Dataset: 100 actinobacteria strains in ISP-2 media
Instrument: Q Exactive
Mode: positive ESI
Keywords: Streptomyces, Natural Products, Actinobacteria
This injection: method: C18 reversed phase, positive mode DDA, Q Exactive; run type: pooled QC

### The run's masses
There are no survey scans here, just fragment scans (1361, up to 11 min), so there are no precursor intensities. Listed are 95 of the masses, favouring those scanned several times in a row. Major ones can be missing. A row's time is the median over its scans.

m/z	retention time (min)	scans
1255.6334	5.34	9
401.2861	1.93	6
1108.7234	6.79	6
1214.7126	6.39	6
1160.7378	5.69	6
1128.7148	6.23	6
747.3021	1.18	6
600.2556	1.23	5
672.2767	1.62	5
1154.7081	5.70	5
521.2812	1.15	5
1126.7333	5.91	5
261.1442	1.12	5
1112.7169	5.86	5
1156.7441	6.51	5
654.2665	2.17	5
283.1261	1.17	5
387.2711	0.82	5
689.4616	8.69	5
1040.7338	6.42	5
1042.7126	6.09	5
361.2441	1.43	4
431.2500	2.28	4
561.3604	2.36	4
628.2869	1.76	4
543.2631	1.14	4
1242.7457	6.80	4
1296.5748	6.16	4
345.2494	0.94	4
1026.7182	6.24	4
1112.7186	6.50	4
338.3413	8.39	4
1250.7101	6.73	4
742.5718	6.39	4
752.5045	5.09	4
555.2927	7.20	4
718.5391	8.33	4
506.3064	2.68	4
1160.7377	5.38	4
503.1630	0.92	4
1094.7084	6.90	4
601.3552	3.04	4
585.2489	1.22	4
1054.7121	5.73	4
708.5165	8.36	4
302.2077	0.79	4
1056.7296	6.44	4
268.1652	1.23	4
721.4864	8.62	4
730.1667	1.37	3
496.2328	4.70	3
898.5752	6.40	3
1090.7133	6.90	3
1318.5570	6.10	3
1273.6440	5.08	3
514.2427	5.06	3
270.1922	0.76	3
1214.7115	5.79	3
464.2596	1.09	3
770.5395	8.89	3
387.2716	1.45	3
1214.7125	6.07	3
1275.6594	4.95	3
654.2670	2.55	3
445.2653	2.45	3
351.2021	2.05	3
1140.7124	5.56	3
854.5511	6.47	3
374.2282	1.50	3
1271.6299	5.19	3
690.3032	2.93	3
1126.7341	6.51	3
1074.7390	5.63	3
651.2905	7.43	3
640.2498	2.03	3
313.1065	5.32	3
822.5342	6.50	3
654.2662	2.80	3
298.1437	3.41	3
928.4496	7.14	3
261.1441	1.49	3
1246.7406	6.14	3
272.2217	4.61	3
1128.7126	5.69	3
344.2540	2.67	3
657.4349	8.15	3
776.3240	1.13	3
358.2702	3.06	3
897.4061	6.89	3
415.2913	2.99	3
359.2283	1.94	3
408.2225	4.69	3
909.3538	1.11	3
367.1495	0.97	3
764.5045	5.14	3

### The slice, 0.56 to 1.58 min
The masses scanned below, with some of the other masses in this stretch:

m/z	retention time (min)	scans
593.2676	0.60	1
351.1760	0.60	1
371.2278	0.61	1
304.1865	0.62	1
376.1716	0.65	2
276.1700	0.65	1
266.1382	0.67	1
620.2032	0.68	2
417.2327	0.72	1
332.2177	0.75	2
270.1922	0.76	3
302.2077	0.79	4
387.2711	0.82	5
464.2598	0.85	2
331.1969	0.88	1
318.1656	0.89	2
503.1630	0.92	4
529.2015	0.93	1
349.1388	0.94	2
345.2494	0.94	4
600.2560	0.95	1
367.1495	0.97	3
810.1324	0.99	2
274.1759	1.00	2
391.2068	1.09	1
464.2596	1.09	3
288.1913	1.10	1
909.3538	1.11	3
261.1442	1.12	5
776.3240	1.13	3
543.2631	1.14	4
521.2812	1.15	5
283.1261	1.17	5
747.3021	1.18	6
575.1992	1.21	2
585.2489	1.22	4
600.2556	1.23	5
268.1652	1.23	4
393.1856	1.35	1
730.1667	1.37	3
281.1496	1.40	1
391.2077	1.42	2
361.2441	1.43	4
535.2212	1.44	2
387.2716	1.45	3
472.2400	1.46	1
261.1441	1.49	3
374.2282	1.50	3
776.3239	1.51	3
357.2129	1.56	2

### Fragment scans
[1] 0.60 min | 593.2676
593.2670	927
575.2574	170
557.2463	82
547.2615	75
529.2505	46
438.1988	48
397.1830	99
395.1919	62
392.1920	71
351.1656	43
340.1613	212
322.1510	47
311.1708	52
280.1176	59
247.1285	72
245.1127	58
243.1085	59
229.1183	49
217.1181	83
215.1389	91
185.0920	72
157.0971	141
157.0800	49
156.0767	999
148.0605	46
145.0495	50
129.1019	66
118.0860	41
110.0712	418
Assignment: C25H37N8O9+; most likely C25H36N8O9 as [M+H]+. No structure assigned. (p = 0.94). Likely class: Polypeptides.
Peaks:
m/z 593.2670 C25H37N8O9+ precursor
m/z 575.2574 C25H35N8O8+ loss of H2O
m/z 557.2463 C25H33N8O7+ loss of 2 H2O
m/z 547.2615 C24H35N8O7+ loss of CH2O2
m/z 529.2505 C24H33N8O6+ loss of CH2O2 + H2O
m/z 438.1988 C19H28N5O7+
m/z 397.1830 C16H25N6O6+
m/z 322.1510 C14H20N5O4+
m/z 280.1176 C14H18NO5+
m/z 247.1285 C10H19N2O5+
m/z 245.1127 C10H17N2O5+
m/z 243.1085 C9H15N4O4+
m/z 229.1183 C10H17N2O4+
m/z 217.1181 C9H17N2O4+
m/z 215.1389 C10H19N2O3+
m/z 185.0920 C8H13N2O3+
m/z 157.0971 C7H13N2O2+
m/z 156.0767 C6H10N3O2+
m/z 148.0605 C5H10NO4+
m/z 145.0495 C6H9O4+
m/z 129.1019 C6H13N2O+
m/z 118.0860 C5H12NO2+
m/z 110.0712 C5H8N3+

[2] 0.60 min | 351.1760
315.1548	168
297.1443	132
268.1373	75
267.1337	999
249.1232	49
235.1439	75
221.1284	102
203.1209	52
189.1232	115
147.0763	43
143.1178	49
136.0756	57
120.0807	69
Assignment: C14H27N2O8+; most likely C14H26N2O8 as [M+H]+. No structure assigned. (p = 0.94). Likely class: Carboxylic acids and derivatives.
Peaks:
m/z 315.1548 C14H23N2O6+ loss of 2 H2O
m/z 297.1443 C14H21N2O5+ loss of 3 H2O
m/z 267.1337 C13H19N2O4+
m/z 249.1232 C13H17N2O3+
m/z 235.1439 C13H19N2O2+
m/z 221.1284 C12H17N2O2+
m/z 189.1232 C8H17N2O3+
m/z 147.0763 C5H11N2O3+
m/z 143.1178 C7H15N2O+
m/z 136.0756 C8H10NO+
m/z 120.0807 C8H10N+

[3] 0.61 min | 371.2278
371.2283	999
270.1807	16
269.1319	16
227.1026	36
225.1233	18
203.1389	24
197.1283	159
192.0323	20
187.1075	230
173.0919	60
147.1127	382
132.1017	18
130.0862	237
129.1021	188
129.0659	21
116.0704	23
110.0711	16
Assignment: C17H31N4O5+; most likely C17H30N4O5 as [M+H]+. No structure assigned. (p = 0.93).
Peaks:
m/z 371.2283 C17H31N4O5+ precursor
m/z 270.1807 C13H24N3O3+
m/z 227.1026 C10H15N2O4+
m/z 225.1233 C11H17N2O3+
m/z 203.1389 C9H19N2O3+
m/z 197.1283 C10H17N2O2+
m/z 187.1075 C8H15N2O3+
m/z 173.0919 C7H13N2O3+
m/z 147.1127 C6H15N2O2+
m/z 132.1017 C6H14NO2+
m/z 130.0862 C6H12NO2+
m/z 129.1021 C6H13N2O+
m/z 129.0659 C5H9N2O2+
m/z 116.0704 C5H10NO2+
m/z 110.0711 C5H8N3+
Structure candidates for C17H30N4O5 [M+H]+, most likely first:
Pyroglutamylisoleucyllysine, CCC(C)C(NC(=O)C1CCC(=O)N1)C(=O)NC(CCCCN)C(=O)O 0.24
PyroGlu-Leu-Lys, CC(C)CC(NC(=O)C1CCC(=O)N1)C(=O)NC(CCCCN)C(=O)O 0.18
none of these 0.58

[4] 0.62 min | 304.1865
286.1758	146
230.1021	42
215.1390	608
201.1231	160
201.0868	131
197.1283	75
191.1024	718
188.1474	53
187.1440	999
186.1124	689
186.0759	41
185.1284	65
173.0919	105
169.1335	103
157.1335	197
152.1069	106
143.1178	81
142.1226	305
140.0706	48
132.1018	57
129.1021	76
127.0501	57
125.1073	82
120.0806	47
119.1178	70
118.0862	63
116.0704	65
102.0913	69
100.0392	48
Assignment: C13H26N3O5+; most likely C13H25N3O5 as [M+H]+. No structure assigned. (p = 1.00). Likely class: Polypeptides.
Peaks:
m/z 286.1758 C13H24N3O4+ loss of H2O
m/z 230.1021 C10H16NO5+ loss of C3H10N2
m/z 215.1390 C10H19N2O3+ loss of C3H7NO2
m/z 201.1231 C9H17N2O3+
m/z 201.0868 C8H13N2O4+
m/z 197.1283 C10H17N2O2+
m/z 191.1024 C7H15N2O4+
m/z 187.1440 C9H19N2O2+
m/z 186.1124 C9H16NO3+
m/z 186.0759 C8H12NO4+
m/z 185.1284 C9H17N2O2+
m/z 173.0919 C7H13N2O3+
m/z 169.1335 C9H17N2O+
m/z 157.1335 C8H17N2O+
m/z 152.1069 C9H14NO+
m/z 143.1178 C7H15N2O+
m/z 142.1226 C8H16NO+
m/z 140.0706 C7H10NO2+
m/z 132.1018 C6H14NO2+
m/z 129.1021 C6H13N2O+
m/z 127.0501 C5H7N2O2+
m/z 125.1073 C7H13N2+
m/z 120.0806 C8H10N+
m/z 119.1178 C5H15N2O+
m/z 118.0862 C5H12NO2+
m/z 116.0704 C5H10NO2+
m/z 102.0913 C5H12NO+
m/z 100.0392 C4H6NO2+

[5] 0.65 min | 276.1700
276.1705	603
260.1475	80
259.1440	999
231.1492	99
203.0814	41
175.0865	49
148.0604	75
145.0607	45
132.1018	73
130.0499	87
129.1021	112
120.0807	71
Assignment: Ion formula C15H22N3O2+; adduct and structure open. (p = 0.99).
Peaks:
m/z 276.1705 C15H22N3O2+ precursor
m/z 259.1440 C15H19N2O2+ loss of NH3
m/z 231.1492 C14H19N2O+ loss of CH3NO
m/z 203.0814 C11H11N2O2+ loss of C4H11N
m/z 175.0865 C10H11N2O+
m/z 132.1018 C6H14NO2+
m/z 129.1021 C6H13N2O+
m/z 120.0807 C8H10N+
Structure candidates for C15H21N3O2 [M+H]+, most likely first:
3-(4-aminobutyl)-6-benzylpiperazine-2,5-dione, NCCCCC1NC(=O)C(Cc2ccccc2)NC1=O 0.39
none of these 0.61

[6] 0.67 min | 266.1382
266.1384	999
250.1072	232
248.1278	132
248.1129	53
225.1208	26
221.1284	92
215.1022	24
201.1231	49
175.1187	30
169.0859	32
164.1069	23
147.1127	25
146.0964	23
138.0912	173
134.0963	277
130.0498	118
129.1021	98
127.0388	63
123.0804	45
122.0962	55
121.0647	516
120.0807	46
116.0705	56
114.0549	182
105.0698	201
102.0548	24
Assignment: Tentative composition C14H20NO4+. (p = 0.83).
Peaks:
m/z 266.1384 C14H20NO4+ precursor
m/z 250.1072 C13H16NO4+ loss of CH4
m/z 248.1278 C14H18NO3+ loss of H2O
m/z 169.0859 C9H13O3+ loss of C5H7NO
m/z 164.1069 C10H14NO+
m/z 146.0964 C10H12N+
m/z 138.0912 C8H12NO+
m/z 134.0963 C9H12N+
m/z 130.0498 C5H8NO3+
m/z 127.0388 C6H7O3+
m/z 123.0804 C8H11O+
m/z 122.0962 C8H12N+
m/z 121.0647 C8H9O+
m/z 120.0807 C8H10N+
m/z 116.0705 C5H10NO2+
m/z 114.0549 C5H8NO2+
m/z 105.0698 C8H9+
m/z 102.0548 C4H8NO2+

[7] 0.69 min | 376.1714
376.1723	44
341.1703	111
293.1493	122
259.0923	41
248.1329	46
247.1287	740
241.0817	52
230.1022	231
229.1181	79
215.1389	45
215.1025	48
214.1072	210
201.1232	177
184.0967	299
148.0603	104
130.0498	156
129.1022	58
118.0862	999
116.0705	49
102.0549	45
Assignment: C15H26N3O8+; most likely C15H25N3O8 as [M+H]+. No structure assigned. (p = 0.97).
Peaks:
m/z 376.1723 C15H26N3O8+ precursor
m/z 259.0923 C10H15N2O6+
m/z 247.1287 C10H19N2O5+
m/z 241.0817 C10H13N2O5+
m/z 230.1022 C10H16NO5+
m/z 229.1181 C10H17N2O4+
m/z 215.1389 C10H19N2O3+
m/z 215.1025 C9H15N2O4+
m/z 214.1072 C10H16NO4+
m/z 201.1232 C9H17N2O3+
m/z 184.0967 C9H14NO3+
m/z 148.0603 C5H10NO4+
m/z 130.0498 C5H8NO3+
m/z 129.1022 C6H13N2O+
m/z 118.0862 C5H12NO2+
m/z 116.0705 C5H10NO2+
m/z 102.0549 C4H8NO2+
Structure candidates for C15H25N3O8 [M+H]+, most likely first:
CC(C)C(NC(=O)CCC(NC(=O)CCC(N)C(=O)O)C(=O)O)C(=O)O (in silico) 0.13
none of these 0.87

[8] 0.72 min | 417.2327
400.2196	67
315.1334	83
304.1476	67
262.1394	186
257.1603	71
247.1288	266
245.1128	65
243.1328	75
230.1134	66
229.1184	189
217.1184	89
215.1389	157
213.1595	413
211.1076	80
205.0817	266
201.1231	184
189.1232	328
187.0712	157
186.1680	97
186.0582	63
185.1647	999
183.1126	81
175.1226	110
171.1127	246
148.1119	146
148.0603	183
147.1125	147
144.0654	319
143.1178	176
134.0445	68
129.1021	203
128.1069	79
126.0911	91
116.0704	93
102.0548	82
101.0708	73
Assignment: Fragments with one fitting formula: 171.1127 C8H15N2O2+, 148.1119 C10H14N+, 147.1125 C6H15N2O2+, 144.0654 C6H10NO3+, 143.1178 C7H15N2O+, 129.1021 C6H13N2O+, 128.1069 C7H14NO+, 126.0911 C7H12NO+, 116.0704 C5H10NO2+, 102.0548 C4H8NO2+, 101.0708 C4H9N2O+.

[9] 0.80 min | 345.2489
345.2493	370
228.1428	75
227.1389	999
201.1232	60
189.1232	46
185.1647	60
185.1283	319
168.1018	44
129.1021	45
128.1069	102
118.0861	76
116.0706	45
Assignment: C16H33N4O4+; most likely C16H32N4O4 as [M+H]+. No structure assigned. (p = 0.95).
Peaks:
m/z 345.2493 C16H33N4O4+ precursor
m/z 227.1389 C11H19N2O3+
m/z 201.1232 C9H17N2O3+
m/z 189.1232 C8H17N2O3+
m/z 185.1647 C10H21N2O+
m/z 185.1283 C9H17N2O2+
m/z 168.1018 C9H14NO2+
m/z 129.1021 C6H13N2O+
m/z 128.1069 C7H14NO+
m/z 118.0861 C5H12NO2+
m/z 116.0706 C5H10NO2+
Structure candidates for C16H32N4O4 [M+H]+, most likely first:
CC(=O)NCCCCCNC(=O)CCC(=O)N(O)CCCCCN (in silico) 0.19
none of these 0.81

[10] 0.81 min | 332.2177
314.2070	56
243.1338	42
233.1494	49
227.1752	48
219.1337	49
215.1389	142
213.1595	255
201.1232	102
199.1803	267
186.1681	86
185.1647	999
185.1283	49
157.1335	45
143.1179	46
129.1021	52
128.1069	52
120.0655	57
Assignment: C15H30N3O5+; most likely C15H29N3O5 as [M+H]+. No structure assigned. (p = 0.97).
Peaks:
m/z 314.2070 C15H28N3O4+ loss of H2O
m/z 243.1338 C11H19N2O4+ loss of C4H11NO
m/z 233.1494 C10H21N2O4+ loss of C5H9NO
m/z 227.1752 C12H23N2O2+
m/z 219.1337 C9H19N2O4+
m/z 215.1389 C10H19N2O3+
m/z 213.1595 C11H21N2O2+
m/z 201.1232 C9H17N2O3+
m/z 199.1803 C11H23N2O+
m/z 185.1647 C10H21N2O+
m/z 185.1283 C9H17N2O2+
m/z 157.1335 C8H17N2O+
m/z 143.1179 C7H15N2O+
m/z 129.1021 C6H13N2O+
m/z 128.1069 C7H14NO+
m/z 120.0655 C4H10NO3+

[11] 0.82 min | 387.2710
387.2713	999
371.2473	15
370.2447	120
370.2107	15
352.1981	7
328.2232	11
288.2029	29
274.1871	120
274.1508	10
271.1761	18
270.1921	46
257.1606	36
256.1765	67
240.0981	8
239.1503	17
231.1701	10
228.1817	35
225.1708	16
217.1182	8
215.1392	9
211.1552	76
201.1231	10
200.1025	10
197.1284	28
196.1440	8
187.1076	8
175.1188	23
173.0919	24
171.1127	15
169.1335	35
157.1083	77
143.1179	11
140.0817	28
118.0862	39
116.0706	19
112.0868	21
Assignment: C17H35N6O4+; most likely C17H34N6O4 as [M+H]+. No structure assigned. (p = 0.99). Likely class: Polypeptides.
Peaks:
m/z 387.2713 C17H35N6O4+ precursor
m/z 370.2447 C17H32N5O4+ loss of NH3
m/z 328.2232 C16H30N3O4+ loss of CH5N3
m/z 288.2029 C12H26N5O3+ loss of C5H9NO
m/z 274.1871 C11H24N5O3+
m/z 274.1508 C10H20N5O4+
m/z 271.1761 C12H23N4O3+
m/z 270.1921 C12H24N5O2+
m/z 257.1606 C11H21N4O3+
m/z 256.1765 C11H22N5O2+
m/z 239.1503 C11H19N4O2+
m/z 231.1701 C11H23N2O3+
m/z 228.1817 C10H22N5O+
m/z 225.1708 C11H21N4O+
m/z 217.1182 C9H17N2O4+
m/z 215.1392 C10H19N2O3+
m/z 211.1552 C10H19N4O+
m/z 201.1231 C9H17N2O3+
m/z 200.1025 C8H14N3O3+
m/z 197.1284 C10H17N2O2+
m/z 196.1440 C10H18N3O+
m/z 187.1076 C8H15N2O3+
m/z 175.1188 C6H15N4O2+
m/z 173.0919 C7H13N2O3+
m/z 171.1127 C8H15N2O2+
m/z 169.1335 C9H17N2O+
m/z 157.1083 C6H13N4O+
m/z 143.1179 C7H15N2O+
m/z 140.0817 C6H10N3O+
m/z 118.0862 C5H12NO2+
m/z 116.0706 C5H10NO2+
m/z 112.0868 C5H10N3+
Structure candidates for C17H34N6O4 [M+H]+, most likely first:
Arg-Val-Ile, CCC(C)C(NC(=O)C(NC(=O)C(N)CCCN=C(N)N)C(C)C)C(=O)O 0.13
none of these 0.87

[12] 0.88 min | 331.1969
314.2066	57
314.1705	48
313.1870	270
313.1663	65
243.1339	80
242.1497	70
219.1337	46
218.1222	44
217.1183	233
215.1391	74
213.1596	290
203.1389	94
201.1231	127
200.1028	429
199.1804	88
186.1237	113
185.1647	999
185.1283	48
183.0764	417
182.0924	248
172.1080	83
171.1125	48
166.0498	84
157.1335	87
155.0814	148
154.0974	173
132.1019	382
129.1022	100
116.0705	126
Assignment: C14H27N4O5+; most likely C14H26N4O5 as [M+H]+. No structure assigned. (p = 0.95).
Peaks:
m/z 314.1705 C14H24N3O5+ loss of NH3
m/z 313.1870 C14H25N4O4+ loss of H2O
m/z 243.1339 C11H19N2O4+ loss of C3H8N2O
m/z 242.1497 C11H20N3O3+ loss of C3H7NO2
m/z 219.1337 C9H19N2O4+
m/z 217.1183 C9H17N2O4+
m/z 215.1391 C10H19N2O3+
m/z 213.1596 C11H21N2O2+
m/z 203.1389 C9H19N2O3+
m/z 201.1231 C9H17N2O3+
m/z 200.1028 C8H14N3O3+
m/z 199.1804 C11H23N2O+
m/z 186.1237 C8H16N3O2+
m/z 185.1647 C10H21N2O+
m/z 185.1283 C9H17N2O2+
m/z 183.0764 C8H11N2O3+
m/z 182.0924 C8H12N3O2+
m/z 172.1080 C7H14N3O2+
m/z 171.1125 C8H15N2O2+
m/z 166.0498 C8H8NO3+
m/z 157.1335 C8H17N2O+
m/z 155.0814 C7H11N2O2+
m/z 154.0974 C7H12N3O+
m/z 132.1019 C6H14NO2+
m/z 129.1022 C6H13N2O+
m/z 116.0705 C5H10NO2+

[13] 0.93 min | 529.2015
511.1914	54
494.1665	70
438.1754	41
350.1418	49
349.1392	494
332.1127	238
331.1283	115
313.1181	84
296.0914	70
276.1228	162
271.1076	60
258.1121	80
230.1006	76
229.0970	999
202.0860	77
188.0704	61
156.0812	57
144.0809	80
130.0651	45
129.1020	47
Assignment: C23H33N2O12+; most likely C23H32N2O12 as [M+H]+. No structure assigned. (p = 0.97).
Peaks:
m/z 511.1914 C23H31N2O11+ loss of H2O
m/z 494.1665 C23H28NO11+ loss of H2O + NH3
m/z 438.1754 C21H28NO9+ loss of C2H5NO3
m/z 349.1392 C17H21N2O6+
m/z 332.1127 C17H18NO6+
m/z 331.1283 C17H19N2O5+
m/z 276.1228 C15H18NO4+
m/z 271.1076 C15H15N2O3+
m/z 258.1121 C15H16NO3+
m/z 229.0970 C13H13N2O2+
m/z 202.0860 C12H12NO2+
m/z 188.0704 C11H10NO2+
m/z 156.0812 C11H10N+
m/z 144.0809 C10H10N+
m/z 130.0651 C9H8N+
m/z 129.1020 C6H13N2O+

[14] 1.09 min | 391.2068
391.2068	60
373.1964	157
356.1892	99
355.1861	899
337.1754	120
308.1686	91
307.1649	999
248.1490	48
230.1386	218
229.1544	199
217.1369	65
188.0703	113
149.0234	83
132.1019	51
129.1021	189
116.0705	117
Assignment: Tentative composition C17H31N2O8+. (p = 0.76).
Peaks:
m/z 391.2068 C17H31N2O8+ precursor
m/z 373.1964 C17H29N2O7+ loss of H2O
m/z 355.1861 C17H27N2O6+ loss of 2 H2O
m/z 337.1754 C17H25N2O5+ loss of 3 H2O
m/z 307.1649 C16H23N2O4+
m/z 248.1490 C11H22NO5+
m/z 230.1386 C11H20NO4+
m/z 229.1544 C11H21N2O3+
m/z 188.0703 C11H10NO2+
m/z 149.0234 C8H5O3+
m/z 132.1019 C6H14NO2+
m/z 129.1021 C6H13N2O+
m/z 116.0705 C5H10NO2+

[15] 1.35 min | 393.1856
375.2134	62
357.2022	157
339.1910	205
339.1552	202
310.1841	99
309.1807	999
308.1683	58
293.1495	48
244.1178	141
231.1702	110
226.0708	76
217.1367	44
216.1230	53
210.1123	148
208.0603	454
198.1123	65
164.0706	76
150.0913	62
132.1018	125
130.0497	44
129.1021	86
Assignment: Losses from the precursor: 3 H2O to 339.1552. Fragments with one fitting formula: 150.0913 C9H12NO+, 132.1018 C6H14NO2+, 129.1021 C6H13N2O+.

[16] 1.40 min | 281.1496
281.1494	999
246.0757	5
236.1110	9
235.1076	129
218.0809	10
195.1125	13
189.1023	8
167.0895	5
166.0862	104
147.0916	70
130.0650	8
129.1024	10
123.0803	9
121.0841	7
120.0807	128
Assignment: Tentative composition C14H21N2O4+. (p = 0.69).
Peaks:
m/z 281.1494 C14H21N2O4+ precursor
m/z 235.1076 C12H15N2O3+ loss of C2H6O
m/z 218.0809 C12H12NO3+
m/z 195.1125 C10H15N2O2+ loss of C4H6O2
m/z 189.1023 C11H13N2O+ loss of C3H8O3
m/z 166.0862 C9H12NO2+
m/z 147.0916 C9H11N2+
m/z 130.0650 C9H8N+
m/z 129.1024 C6H13N2O+
m/z 123.0803 C8H11O+
m/z 120.0807 C8H10N+

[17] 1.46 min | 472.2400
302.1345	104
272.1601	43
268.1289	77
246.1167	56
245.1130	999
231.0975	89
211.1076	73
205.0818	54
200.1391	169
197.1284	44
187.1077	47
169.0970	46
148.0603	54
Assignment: Tentative composition C20H34N5O8+. (p = 0.83).
Peaks:
m/z 302.1345 C12H20N3O6+
m/z 272.1601 C12H22N3O4+
m/z 268.1289 C12H18N3O4+
m/z 245.1130 C10H17N2O5+
m/z 231.0975 C9H15N2O5+
m/z 211.1076 C10H15N2O3+
m/z 205.0818 C7H13N2O5+
m/z 200.1391 C9H18N3O2+
m/z 197.1284 C10H17N2O2+
m/z 187.1077 C8H15N2O3+
m/z 169.0970 C8H13N2O2+
m/z 148.0603 C5H10NO4+

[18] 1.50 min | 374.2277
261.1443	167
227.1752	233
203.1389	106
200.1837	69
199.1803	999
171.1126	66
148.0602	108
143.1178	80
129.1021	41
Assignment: C17H32N3O6+; most likely C17H31N3O6 as [M+H]+. No structure assigned. (p = 0.98).
Peaks:
m/z 261.1443 C11H21N2O5+
m/z 227.1752 C12H23N2O2+
m/z 203.1389 C9H19N2O3+
m/z 199.1803 C11H23N2O+
m/z 171.1126 C8H15N2O2+
m/z 148.0602 C5H10NO4+
m/z 143.1178 C7H15N2O+
m/z 129.1021 C6H13N2O+
Structure candidates for C17H31N3O6 [M+H]+, most likely first:
Leu-Leu-Glu, CC(C)CC(N)C(=O)NC(CC(C)C)C(=O)NC(CCC(=O)O)C(=O)O 0.15
Ile-Ile-Glu, CCC(C)C(N)C(=O)NC(C(=O)NC(CCC(=O)O)C(=O)O)C(C)CC 0.06
Ile-Leu-Glu, CCC(C)C(N)C(=O)NC(CC(C)C)C(=O)NC(CCC(=O)O)C(=O)O 0.04
Leu-Ile-Glu, CCC(C)C(NC(=O)C(N)CC(C)C)C(=O)NC(CCC(=O)O)C(=O)O 0.03
none of these 0.72

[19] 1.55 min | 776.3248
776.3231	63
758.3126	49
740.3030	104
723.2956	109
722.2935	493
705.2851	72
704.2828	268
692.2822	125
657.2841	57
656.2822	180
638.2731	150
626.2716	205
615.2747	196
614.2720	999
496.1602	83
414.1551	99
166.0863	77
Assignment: Losses from the precursor: 2 H2O to 740.3030, 3 H2O to 722.2935, C6H10O5 to 614.2720.

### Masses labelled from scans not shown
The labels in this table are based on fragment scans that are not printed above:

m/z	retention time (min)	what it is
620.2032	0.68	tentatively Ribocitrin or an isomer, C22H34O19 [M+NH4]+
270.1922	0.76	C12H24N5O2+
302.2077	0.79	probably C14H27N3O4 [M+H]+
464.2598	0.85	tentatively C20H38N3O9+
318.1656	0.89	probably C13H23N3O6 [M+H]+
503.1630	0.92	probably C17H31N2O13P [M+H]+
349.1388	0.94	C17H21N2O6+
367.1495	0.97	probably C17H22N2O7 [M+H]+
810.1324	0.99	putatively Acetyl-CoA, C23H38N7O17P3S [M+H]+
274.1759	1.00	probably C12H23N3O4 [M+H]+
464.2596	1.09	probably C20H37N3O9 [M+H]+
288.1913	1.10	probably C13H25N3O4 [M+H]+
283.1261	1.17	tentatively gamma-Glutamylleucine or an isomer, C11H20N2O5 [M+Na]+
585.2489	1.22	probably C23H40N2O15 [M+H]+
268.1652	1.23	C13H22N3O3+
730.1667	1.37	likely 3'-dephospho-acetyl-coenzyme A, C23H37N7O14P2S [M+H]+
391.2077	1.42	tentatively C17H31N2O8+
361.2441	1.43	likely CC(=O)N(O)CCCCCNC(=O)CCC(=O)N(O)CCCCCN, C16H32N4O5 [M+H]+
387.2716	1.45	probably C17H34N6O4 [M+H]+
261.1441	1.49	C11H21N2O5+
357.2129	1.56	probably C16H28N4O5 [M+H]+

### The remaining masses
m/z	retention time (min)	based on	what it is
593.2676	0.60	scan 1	probably C25H36N8O9 [M+H]+
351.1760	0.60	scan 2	probably C14H26N2O8 [M+H]+
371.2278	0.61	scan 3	probably C17H30N4O5 [M+H]+
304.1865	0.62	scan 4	probably C13H25N3O5 [M+H]+
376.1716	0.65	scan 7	probably C15H25N3O8 [M+H]+
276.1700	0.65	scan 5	C15H22N3O2+
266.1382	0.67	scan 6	tentatively C14H20NO4+
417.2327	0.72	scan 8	unknown
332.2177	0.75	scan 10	probably C15H29N3O5 [M+H]+
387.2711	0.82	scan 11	probably C17H34N6O4 [M+H]+
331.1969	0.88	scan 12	probably C14H26N4O5 [M+H]+
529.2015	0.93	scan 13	probably C23H32N2O12 [M+H]+
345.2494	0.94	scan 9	probably C16H32N4O4 [M+H]+
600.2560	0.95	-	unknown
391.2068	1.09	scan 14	tentatively C17H31N2O8+
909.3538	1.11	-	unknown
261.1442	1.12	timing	probably [M+H]+ of the molecule that gives 283.1261 (tentatively gamma-Glutamylleucine or an isomer)
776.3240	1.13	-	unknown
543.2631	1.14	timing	probably [2M+Na]+ of the molecule that gives 283.1261 (tentatively gamma-Glutamylleucine or an isomer)
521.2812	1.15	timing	probably [2M+H]+ of the molecule that gives 283.1261 (tentatively gamma-Glutamylleucine or an isomer)
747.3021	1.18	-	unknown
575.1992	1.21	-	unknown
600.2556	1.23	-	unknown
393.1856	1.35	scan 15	unknown
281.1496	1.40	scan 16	tentatively C14H21N2O4+
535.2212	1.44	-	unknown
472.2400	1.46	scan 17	tentatively C20H34N5O8+
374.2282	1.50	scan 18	probably C17H31N3O6 [M+H]+
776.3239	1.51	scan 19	unknown

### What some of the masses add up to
- At 1.17 min, 4 masses probably come from one molecule, tentatively gamma-Glutamylleucine or an isomer (C11H20N2O5): 283.1261 [M+Na]+, 261.1442 [M+H]+, 521.2812 [2M+H]+ and 543.2631 [2M+Na]+.